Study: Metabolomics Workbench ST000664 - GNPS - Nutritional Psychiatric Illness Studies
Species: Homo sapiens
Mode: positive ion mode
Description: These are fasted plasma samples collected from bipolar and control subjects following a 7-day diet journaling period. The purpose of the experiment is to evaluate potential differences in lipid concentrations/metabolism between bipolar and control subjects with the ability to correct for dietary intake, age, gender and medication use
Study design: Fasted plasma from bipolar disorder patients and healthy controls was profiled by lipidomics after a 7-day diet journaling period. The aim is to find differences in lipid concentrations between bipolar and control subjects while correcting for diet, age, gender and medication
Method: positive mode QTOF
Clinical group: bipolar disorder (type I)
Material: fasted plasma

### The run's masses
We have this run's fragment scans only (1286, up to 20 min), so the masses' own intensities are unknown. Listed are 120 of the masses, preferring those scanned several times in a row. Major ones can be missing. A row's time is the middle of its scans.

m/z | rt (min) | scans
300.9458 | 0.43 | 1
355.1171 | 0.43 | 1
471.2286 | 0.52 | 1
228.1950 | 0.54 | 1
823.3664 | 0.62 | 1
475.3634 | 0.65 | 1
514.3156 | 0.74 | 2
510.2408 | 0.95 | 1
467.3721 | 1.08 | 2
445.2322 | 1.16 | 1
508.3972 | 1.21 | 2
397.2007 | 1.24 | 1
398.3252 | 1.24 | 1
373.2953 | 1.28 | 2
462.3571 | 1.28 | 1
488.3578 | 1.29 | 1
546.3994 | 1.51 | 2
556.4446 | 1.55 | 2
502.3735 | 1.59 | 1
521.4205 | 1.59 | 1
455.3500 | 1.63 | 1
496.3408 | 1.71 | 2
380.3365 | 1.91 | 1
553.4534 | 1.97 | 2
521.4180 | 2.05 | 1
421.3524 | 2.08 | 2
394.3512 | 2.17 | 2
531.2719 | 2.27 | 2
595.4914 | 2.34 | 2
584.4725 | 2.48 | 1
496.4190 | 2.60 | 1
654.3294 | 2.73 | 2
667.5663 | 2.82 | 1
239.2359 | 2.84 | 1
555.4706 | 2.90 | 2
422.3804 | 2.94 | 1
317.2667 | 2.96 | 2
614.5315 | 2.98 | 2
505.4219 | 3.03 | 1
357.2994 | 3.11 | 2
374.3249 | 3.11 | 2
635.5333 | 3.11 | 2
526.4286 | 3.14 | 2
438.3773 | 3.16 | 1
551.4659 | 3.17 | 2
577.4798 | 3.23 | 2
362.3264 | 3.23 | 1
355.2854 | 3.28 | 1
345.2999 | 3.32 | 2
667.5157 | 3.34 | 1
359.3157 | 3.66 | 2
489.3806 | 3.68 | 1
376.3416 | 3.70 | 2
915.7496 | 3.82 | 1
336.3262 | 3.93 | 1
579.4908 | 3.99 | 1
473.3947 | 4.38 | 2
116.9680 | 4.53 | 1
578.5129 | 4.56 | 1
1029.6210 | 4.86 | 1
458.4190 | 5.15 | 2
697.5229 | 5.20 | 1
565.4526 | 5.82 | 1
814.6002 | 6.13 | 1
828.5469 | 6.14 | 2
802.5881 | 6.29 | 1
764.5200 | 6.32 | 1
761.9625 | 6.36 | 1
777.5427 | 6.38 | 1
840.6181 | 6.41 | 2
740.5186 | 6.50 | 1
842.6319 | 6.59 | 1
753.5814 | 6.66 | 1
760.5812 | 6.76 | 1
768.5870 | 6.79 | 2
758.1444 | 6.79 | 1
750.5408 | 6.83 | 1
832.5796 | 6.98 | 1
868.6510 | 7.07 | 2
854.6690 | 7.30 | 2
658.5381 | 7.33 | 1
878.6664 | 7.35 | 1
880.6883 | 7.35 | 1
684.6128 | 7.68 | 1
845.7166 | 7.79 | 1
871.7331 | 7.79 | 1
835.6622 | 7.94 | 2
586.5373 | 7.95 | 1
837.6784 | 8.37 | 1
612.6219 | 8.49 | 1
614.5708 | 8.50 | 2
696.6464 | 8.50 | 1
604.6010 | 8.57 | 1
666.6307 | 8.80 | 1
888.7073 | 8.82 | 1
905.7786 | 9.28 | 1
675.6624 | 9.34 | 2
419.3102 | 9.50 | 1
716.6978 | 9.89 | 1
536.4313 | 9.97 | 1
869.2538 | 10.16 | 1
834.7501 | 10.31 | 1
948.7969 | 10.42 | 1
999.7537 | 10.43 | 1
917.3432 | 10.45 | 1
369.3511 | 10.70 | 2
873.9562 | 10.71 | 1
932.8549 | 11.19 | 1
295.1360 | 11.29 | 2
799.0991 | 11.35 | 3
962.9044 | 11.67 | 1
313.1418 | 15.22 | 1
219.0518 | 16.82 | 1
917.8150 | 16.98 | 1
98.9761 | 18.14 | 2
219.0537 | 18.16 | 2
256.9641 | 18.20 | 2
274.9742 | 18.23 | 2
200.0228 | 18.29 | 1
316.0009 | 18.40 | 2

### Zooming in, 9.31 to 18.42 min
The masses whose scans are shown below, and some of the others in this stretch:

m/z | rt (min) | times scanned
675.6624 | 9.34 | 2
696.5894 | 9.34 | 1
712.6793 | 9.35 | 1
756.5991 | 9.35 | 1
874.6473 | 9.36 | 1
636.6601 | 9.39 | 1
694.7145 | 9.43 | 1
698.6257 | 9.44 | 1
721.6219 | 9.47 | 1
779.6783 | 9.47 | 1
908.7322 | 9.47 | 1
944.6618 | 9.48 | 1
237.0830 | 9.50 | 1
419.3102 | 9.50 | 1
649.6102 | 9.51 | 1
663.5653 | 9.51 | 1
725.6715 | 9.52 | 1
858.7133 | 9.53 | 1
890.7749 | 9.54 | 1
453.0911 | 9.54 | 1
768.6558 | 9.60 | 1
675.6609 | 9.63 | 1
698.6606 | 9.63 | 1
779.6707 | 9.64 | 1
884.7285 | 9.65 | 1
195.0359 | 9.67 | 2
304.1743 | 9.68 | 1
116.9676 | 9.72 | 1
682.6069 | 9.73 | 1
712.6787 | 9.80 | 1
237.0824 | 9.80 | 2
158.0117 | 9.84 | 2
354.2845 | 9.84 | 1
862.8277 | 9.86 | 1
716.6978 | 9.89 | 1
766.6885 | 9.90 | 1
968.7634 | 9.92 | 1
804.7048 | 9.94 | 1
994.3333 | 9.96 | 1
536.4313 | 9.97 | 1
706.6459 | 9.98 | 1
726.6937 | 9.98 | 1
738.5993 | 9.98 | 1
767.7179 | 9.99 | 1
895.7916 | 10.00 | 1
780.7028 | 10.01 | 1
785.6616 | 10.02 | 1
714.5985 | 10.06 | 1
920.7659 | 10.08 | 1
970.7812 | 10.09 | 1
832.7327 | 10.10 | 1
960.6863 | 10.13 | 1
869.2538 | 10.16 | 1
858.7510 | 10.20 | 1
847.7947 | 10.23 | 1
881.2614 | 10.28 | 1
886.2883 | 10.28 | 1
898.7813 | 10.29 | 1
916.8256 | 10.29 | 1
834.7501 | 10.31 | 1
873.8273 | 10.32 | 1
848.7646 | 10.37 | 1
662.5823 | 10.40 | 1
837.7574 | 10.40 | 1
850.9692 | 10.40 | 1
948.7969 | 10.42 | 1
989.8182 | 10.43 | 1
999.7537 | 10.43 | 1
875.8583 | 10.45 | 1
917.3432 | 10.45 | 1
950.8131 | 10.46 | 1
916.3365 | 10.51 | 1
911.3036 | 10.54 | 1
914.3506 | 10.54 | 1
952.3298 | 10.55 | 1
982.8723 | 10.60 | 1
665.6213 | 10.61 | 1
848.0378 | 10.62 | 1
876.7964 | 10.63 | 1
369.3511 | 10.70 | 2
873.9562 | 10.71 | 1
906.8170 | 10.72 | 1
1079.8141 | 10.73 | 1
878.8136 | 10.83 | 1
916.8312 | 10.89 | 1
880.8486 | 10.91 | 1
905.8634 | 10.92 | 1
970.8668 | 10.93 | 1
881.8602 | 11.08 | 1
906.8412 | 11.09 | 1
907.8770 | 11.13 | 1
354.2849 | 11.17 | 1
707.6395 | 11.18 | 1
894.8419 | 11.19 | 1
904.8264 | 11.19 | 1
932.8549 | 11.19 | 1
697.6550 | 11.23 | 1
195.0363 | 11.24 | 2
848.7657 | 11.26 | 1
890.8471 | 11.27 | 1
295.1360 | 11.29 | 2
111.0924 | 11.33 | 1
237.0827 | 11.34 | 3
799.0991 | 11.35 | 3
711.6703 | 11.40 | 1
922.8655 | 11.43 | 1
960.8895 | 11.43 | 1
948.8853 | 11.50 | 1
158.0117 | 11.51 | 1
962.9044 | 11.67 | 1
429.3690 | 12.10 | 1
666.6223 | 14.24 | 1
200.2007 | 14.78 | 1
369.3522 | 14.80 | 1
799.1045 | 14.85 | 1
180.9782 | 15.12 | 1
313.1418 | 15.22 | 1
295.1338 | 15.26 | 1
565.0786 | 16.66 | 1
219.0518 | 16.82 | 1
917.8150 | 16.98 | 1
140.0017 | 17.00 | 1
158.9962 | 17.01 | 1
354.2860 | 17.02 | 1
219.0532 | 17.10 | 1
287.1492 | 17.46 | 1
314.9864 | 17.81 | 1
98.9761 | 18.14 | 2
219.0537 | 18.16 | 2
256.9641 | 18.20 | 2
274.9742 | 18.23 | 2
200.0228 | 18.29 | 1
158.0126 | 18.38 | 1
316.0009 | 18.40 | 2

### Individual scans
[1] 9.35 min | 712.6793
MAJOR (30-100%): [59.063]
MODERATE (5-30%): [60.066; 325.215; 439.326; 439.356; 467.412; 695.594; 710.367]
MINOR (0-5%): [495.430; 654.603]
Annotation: Tentative composition C44H90NO5+.

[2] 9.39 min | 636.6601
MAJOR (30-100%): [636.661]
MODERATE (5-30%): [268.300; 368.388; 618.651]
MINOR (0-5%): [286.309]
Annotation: Ion formula C42H86NO2+; adduct and structure open.

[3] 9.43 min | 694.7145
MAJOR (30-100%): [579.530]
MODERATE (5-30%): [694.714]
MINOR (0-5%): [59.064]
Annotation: Reads as inorganic or metal-containing ion. Confidence 0.80.

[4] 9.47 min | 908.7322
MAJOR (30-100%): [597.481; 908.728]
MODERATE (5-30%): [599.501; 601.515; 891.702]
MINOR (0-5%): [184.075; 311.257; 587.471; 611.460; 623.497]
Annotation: Ion formula C57H98NO7+; adduct and structure open. Confidence 0.98. Class: Glycerolipids.
Fragment ions: 908.728 C57H98NO7+ (precursor); 599.501 C39H67O4+; 597.481 C38H63NO4+•; 587.471 C37H63O5+; 311.257 C19H35O3+; 184.075 C12H10NO+

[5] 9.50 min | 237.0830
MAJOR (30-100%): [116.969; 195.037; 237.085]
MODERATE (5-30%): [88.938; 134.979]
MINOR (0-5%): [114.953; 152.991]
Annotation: Reads as inorganic or metal-containing ion. Confidence 0.93.

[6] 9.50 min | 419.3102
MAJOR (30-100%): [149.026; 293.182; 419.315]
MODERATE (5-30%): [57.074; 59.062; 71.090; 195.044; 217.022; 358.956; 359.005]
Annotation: Tentative composition C26H43O4+. This scan alone may not settle the call. Some main peaks are unassigned, so the spectrum may be mixed.

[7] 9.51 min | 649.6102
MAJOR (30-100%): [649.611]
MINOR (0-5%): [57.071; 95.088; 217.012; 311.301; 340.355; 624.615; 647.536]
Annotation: Tentative composition C42H81O4+.

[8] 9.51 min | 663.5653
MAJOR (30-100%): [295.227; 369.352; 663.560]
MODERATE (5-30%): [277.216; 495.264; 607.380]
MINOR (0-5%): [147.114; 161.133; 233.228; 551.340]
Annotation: Candidate ion formulas, none certain: C40H75N2O5+, score 0.13.

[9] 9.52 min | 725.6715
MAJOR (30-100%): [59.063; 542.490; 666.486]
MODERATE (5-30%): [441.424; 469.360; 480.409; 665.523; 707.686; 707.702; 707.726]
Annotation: Tentative composition C44H89N2O5+. This ion alone may not settle the call.

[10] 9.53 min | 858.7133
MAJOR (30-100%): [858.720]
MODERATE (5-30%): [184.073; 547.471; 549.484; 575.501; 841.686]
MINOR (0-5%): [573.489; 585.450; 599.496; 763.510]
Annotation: Tentative composition C53H96NO7+.
Fragment ions: 858.720 C53H96NO7+ (precursor); 585.450 C37H61O5+; 575.501 C37H67O4+; 573.489 C37H65O4+; 547.471 C35H63O4+

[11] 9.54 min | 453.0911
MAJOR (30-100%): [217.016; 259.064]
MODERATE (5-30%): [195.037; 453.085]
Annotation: Candidate ion formulas, none certain: C17H22N2NaO9S+, score 0.08.

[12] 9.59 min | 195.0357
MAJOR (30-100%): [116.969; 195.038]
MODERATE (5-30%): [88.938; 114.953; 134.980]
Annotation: Reads as inorganic or metal-containing ion. Confidence 0.80.

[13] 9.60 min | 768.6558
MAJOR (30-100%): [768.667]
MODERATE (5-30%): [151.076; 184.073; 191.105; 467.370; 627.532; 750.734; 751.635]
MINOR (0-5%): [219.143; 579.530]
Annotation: Neutral losses: NH3 to 751.635.

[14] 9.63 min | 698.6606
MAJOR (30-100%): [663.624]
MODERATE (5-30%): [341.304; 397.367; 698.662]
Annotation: Ion formula C43H88NO5+; adduct and structure open. This scan alone may not settle the call.

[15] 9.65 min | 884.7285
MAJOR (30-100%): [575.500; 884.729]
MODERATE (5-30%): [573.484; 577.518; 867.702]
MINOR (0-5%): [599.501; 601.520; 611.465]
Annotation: Ion formula C55H98NO7+; adduct and structure open.

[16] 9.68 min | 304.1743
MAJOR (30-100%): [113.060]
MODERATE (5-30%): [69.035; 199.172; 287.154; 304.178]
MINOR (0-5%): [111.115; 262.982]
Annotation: Candidate ion formulas, none certain: C14H26NO6+, score 0.18.

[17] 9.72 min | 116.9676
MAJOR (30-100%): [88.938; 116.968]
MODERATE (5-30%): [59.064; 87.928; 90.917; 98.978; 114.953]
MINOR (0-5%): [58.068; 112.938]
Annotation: Reads as inorganic or metal-containing ion. Confidence 0.80.

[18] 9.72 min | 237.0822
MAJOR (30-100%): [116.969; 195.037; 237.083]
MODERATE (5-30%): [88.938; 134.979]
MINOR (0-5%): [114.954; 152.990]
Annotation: Reads as inorganic or metal-containing ion. Confidence 0.93.

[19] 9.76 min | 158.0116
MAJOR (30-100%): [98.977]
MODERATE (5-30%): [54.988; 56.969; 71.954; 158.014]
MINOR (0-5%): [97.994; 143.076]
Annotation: Reads as inorganic or metal-containing ion. Confidence 0.80.

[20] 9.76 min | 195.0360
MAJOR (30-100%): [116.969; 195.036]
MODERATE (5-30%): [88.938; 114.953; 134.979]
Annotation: Reads as inorganic or metal-containing ion. Confidence 0.80.

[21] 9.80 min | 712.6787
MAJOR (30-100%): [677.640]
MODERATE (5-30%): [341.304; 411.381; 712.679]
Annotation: Ion formula C44H90NO5+; adduct and structure open.

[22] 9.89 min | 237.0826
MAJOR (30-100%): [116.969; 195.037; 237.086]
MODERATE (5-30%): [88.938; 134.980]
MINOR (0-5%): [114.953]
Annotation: Reads as inorganic or metal-containing ion. Confidence 0.93.

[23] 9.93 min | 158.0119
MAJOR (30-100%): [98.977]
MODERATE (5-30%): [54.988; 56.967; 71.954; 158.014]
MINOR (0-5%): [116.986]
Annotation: Reads as inorganic or metal-containing ion. Confidence 0.80.

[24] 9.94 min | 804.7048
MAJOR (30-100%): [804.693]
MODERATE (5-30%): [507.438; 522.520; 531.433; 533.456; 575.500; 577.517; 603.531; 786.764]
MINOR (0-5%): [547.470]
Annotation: Tentative composition C50H94NO6+.

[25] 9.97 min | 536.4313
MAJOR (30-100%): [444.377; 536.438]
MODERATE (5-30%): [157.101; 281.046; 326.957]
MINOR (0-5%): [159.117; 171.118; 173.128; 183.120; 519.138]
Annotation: Fragments with one fitting formula: 171.118 C13H15+, 159.117 C12H15+, 157.101 C12H13+.

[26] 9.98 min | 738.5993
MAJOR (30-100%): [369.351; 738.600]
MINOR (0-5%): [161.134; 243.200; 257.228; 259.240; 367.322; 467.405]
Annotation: Ion C47H80NO5+, likely [M+NH4]+ of C47H76O5; structure open. Confidence 0.90.
Chance of each structure for C47H76O5 [M+NH4]+: CCCCCC(O)C=CC1C(O)CC(=O)C1CC=CCCCC(=O)OC1CCC2(C)C(=CCC3C2CCC2(C)C(C(C)CCCC(C)C)CCC32)C1 14%; something else 86%
Fragment ions: 738.600 C47H80NO5+ (precursor); 369.351 C27H45+; 257.228 C19H29+

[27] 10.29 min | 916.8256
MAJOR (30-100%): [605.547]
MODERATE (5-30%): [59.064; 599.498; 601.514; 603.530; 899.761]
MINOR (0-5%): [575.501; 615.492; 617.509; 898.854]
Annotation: Ion C58H110NO6+, likely [M+NH4]+ of C58H106O6; structure open. This scan alone may not settle the call. Confidence 0.88.
Fragment ions: 605.547 C39H73O4+

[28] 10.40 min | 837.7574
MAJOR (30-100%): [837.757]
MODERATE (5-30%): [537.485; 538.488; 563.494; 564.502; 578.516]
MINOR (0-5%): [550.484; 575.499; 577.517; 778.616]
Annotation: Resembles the [M+NH4]+ spectrum of TG 47:1 (m/z 808.7389); the precursor differs by +CH3N. So [M+NH4]+ of C51H97NO6. The link is tentative.
Fragment ions: 537.485 C34H65O4+

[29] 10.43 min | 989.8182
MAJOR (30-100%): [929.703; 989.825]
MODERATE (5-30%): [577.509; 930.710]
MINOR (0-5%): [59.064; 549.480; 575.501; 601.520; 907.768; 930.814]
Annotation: Tentative composition C63H109N2O6+. This ion alone may not settle the call.

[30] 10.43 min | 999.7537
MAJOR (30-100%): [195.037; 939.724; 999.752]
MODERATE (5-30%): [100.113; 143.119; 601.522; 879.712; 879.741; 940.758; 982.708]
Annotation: Fragments with one fitting formula: 143.119 C7H15N2O+, 100.113 C6H14N+.

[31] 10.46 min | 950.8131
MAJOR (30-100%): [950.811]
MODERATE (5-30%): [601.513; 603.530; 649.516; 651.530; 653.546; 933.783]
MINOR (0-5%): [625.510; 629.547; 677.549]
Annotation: Ion formula C61H108NO6+; adduct and structure open.

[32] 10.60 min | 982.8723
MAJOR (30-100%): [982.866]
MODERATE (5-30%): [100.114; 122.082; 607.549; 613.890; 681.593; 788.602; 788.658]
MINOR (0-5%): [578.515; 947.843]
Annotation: Neutral losses: H2O + NH3 to 947.843. Fragments with one fitting formula: 122.082 C4H12NO3+.

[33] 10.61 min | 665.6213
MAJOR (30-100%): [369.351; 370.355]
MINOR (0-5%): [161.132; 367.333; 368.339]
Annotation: Ion formula C46H81O2+; adduct and structure open.

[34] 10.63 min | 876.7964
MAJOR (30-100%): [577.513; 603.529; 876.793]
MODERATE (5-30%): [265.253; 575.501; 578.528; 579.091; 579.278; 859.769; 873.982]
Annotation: Tentative composition C55H106NO6+. This spectrum alone may not be enough to confirm it.

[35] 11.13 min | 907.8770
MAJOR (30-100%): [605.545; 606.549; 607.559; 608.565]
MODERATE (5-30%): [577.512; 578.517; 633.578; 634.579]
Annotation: Tentative composition C57H115N2O5+. This ion alone may not settle the call.

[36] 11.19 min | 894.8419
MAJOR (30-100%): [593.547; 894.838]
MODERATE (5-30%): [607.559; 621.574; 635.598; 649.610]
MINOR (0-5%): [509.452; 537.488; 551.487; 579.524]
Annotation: The ion is best explained as C56H112NO6+.
Fragment ions: 649.610 C42H81O4+; 635.598 C41H79O4+; 593.547 C38H73O4+; 537.488 C34H65O4+

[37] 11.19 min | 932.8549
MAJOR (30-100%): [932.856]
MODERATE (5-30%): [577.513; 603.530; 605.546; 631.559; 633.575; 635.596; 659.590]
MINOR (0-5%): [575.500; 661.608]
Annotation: Precursor ion composition C59H114NO6+; no structure assigned.
Fragment ions: 932.856 C59H114NO6+ (precursor); 659.590 C42H77NO4+•; 635.596 C41H79O4+; 633.575 C40H75NO4+•; 631.559 C40H73NO4+•

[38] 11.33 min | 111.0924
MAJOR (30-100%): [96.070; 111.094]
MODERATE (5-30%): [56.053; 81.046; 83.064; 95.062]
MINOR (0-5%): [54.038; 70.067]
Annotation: Fragments with one fitting formula: 95.062 C5H7N2+, 81.046 C4H5N2+.

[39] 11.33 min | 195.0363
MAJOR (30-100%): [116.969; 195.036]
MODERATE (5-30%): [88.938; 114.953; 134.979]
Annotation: Reads as inorganic or metal-containing ion. Confidence 0.80.

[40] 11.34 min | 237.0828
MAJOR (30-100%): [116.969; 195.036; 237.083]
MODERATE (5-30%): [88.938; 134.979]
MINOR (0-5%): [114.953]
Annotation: Reads as inorganic or metal-containing ion. Confidence 0.93.

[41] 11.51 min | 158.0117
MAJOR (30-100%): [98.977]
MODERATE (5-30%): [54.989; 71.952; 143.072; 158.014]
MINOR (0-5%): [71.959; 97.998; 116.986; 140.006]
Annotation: Reads as inorganic or metal-containing ion. Confidence 0.80.

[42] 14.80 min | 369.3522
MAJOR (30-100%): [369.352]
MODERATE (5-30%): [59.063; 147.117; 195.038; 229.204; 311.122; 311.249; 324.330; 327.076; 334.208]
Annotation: Fragments with one fitting formula: 147.117 C11H15+.

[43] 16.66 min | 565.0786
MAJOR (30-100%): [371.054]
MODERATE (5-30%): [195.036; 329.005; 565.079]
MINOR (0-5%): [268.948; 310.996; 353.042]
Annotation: Candidate ion formulas, none certain: C27H22N2O8PS+, score 0.09.

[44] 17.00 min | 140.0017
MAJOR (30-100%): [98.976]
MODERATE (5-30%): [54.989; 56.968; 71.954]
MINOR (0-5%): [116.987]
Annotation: Reads as inorganic or metal-containing ion. Confidence 0.80.

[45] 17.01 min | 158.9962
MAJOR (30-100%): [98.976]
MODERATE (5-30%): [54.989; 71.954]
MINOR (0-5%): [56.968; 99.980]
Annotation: Reads as inorganic or metal-containing ion. Confidence 0.80.

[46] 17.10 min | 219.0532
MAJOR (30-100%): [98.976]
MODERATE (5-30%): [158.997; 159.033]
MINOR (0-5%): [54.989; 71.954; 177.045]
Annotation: Reads as metal adduct ion. Confidence 0.60.

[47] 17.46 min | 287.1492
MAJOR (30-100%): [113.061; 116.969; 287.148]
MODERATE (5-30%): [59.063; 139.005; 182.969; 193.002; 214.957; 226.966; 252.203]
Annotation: Tentative composition C14H23O6+.

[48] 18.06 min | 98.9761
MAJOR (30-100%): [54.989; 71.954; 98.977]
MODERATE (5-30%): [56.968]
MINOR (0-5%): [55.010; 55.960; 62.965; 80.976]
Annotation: Reads as inorganic or metal-containing ion. Confidence 0.80.

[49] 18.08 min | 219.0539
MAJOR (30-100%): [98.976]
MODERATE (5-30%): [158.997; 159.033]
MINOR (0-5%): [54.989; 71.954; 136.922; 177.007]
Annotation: Reads as metal adduct ion. Confidence 0.60.

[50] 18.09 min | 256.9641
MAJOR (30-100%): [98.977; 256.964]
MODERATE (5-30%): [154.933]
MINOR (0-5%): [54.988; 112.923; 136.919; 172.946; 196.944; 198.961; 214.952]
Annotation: Reads as inorganic or metal-containing ion. Confidence 0.80.

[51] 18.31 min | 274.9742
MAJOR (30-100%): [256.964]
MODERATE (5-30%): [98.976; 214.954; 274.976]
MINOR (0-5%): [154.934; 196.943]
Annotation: Reads as inorganic or metal-containing ion. Confidence 0.80.

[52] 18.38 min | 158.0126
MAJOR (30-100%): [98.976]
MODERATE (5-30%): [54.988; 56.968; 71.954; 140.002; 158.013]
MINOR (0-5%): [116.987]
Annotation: Reads as inorganic or metal-containing ion. Confidence 0.80.

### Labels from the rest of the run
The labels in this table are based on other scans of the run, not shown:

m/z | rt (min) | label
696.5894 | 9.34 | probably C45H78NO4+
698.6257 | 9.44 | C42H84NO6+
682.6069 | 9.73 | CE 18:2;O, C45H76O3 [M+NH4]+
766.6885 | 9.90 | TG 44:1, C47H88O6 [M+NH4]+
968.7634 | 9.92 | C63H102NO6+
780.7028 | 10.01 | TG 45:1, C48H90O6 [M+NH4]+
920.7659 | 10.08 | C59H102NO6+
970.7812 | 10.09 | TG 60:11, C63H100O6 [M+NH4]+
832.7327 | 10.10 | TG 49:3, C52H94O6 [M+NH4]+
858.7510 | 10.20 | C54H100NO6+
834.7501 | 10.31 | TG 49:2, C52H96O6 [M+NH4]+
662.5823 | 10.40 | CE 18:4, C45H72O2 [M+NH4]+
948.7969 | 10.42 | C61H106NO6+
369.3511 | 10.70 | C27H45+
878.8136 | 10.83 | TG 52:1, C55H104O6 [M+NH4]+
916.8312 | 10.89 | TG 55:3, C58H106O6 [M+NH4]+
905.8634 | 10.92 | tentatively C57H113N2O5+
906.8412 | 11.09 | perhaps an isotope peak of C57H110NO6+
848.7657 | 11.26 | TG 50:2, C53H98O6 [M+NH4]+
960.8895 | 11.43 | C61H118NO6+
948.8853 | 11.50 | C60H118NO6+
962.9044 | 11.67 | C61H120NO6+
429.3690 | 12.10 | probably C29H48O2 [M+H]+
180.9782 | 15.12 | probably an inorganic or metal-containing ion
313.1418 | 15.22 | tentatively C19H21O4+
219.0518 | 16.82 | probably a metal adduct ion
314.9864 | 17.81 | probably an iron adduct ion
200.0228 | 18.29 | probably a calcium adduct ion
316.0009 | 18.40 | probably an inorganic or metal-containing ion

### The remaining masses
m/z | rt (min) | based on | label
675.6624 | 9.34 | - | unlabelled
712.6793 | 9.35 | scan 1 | tentatively C44H90NO5+
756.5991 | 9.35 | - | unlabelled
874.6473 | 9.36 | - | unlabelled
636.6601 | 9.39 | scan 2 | probably C42H86NO2+
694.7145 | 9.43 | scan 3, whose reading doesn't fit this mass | unlabelled
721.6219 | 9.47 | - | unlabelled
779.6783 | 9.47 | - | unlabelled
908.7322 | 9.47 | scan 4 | C57H98NO7+
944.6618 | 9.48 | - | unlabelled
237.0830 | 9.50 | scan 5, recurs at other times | probably an inorganic or metal-containing ion (perhaps background, or a peak's tail)
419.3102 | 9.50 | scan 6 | tentatively C26H43O4+ (the spectrum may be mixed)
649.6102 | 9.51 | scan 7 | tentatively C42H81O4+
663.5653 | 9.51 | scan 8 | unlabelled
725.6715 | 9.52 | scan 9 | tentatively C44H89N2O5+
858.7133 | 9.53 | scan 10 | tentatively C53H96NO7+
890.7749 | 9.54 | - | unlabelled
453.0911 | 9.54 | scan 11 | unlabelled
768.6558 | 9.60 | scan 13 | unlabelled
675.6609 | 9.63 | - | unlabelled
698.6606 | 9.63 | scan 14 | probably C43H88NO5+
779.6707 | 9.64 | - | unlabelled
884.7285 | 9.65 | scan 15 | probably C55H98NO7+
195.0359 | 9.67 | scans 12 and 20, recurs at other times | probably an inorganic or metal-containing ion (perhaps background, or a peak's tail)
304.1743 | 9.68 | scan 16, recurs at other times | unlabelled (perhaps background, or a peak's tail)
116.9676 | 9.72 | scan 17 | probably an inorganic or metal-containing ion
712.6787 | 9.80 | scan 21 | probably C44H90NO5+
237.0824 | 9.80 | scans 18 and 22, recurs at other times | probably an inorganic or metal-containing ion (perhaps background, or a peak's tail)
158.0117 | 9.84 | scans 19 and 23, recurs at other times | probably an inorganic or metal-containing ion (perhaps background, or a peak's tail)
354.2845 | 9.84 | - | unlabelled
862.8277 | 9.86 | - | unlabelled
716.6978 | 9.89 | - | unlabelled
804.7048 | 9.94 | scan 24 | tentatively C50H94NO6+
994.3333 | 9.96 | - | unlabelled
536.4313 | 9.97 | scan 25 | unlabelled
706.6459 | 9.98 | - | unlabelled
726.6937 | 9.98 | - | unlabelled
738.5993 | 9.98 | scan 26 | probably C47H76O5 [M+NH4]+
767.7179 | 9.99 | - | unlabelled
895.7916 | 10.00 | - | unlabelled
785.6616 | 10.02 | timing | probably [M+Na]+ of the molecule that gives 780.7028 (TG 45:1)
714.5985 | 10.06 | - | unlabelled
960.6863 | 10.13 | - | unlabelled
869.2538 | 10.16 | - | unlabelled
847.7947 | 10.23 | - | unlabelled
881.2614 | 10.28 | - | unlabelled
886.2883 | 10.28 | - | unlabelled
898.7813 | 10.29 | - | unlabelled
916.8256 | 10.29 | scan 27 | probably C58H106O6 [M+NH4]+
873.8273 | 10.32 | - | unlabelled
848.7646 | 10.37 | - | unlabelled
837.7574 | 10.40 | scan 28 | probably C51H97NO6 [M+NH4]+
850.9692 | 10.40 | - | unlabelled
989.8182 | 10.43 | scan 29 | tentatively C63H109N2O6+
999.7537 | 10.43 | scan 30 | unlabelled
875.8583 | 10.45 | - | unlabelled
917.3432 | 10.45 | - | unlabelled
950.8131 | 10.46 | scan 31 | probably C61H108NO6+
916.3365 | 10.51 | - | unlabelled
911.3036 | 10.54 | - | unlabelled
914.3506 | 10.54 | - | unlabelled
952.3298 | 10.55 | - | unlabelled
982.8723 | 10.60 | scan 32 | unlabelled
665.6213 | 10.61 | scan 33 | probably C46H81O2+
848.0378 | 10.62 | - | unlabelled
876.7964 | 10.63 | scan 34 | tentatively C55H106NO6+
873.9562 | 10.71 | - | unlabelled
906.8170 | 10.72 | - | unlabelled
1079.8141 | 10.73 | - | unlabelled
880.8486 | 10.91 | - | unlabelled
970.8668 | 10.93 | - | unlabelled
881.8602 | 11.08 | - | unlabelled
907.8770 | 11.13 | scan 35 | tentatively C57H115N2O5+
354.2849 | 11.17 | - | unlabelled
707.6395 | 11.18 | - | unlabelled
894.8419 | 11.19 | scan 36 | C56H112NO6+
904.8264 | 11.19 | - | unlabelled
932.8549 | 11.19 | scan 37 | C59H114NO6+
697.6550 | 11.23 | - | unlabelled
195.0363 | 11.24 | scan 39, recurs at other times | probably an inorganic or metal-containing ion (perhaps background, or a peak's tail)
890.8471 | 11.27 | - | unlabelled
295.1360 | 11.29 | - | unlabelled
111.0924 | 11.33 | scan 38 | unlabelled
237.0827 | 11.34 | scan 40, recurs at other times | probably an inorganic or metal-containing ion (perhaps background, or a peak's tail)
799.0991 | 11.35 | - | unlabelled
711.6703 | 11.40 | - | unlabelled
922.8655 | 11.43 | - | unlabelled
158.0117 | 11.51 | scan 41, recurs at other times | probably an inorganic or metal-containing ion (perhaps background, or a peak's tail)
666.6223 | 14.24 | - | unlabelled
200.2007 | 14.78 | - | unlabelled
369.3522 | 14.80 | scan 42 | unlabelled
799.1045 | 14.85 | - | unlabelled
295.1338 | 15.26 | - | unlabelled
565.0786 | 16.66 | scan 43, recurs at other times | unlabelled (perhaps background, or a peak's tail)
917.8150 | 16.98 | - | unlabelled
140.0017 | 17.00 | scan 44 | probably an inorganic or metal-containing ion
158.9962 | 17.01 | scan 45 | probably an inorganic or metal-containing ion
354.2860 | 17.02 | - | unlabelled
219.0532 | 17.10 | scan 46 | probably a metal adduct ion
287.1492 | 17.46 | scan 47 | tentatively C14H23O6+
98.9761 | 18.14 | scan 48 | probably an inorganic or metal-containing ion
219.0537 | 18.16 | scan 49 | probably a metal adduct ion
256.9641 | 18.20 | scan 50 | probably an inorganic or metal-containing ion
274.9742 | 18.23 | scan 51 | probably an inorganic or metal-containing ion
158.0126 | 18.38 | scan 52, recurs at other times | probably an inorganic or metal-containing ion (perhaps background, or a peak's tail)

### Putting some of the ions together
- At 10.01 min, 2 masses probably come from one molecule, TG 45:1 (C48H90O6): 780.7028 [M+NH4]+ and 785.6616 [M+Na]+.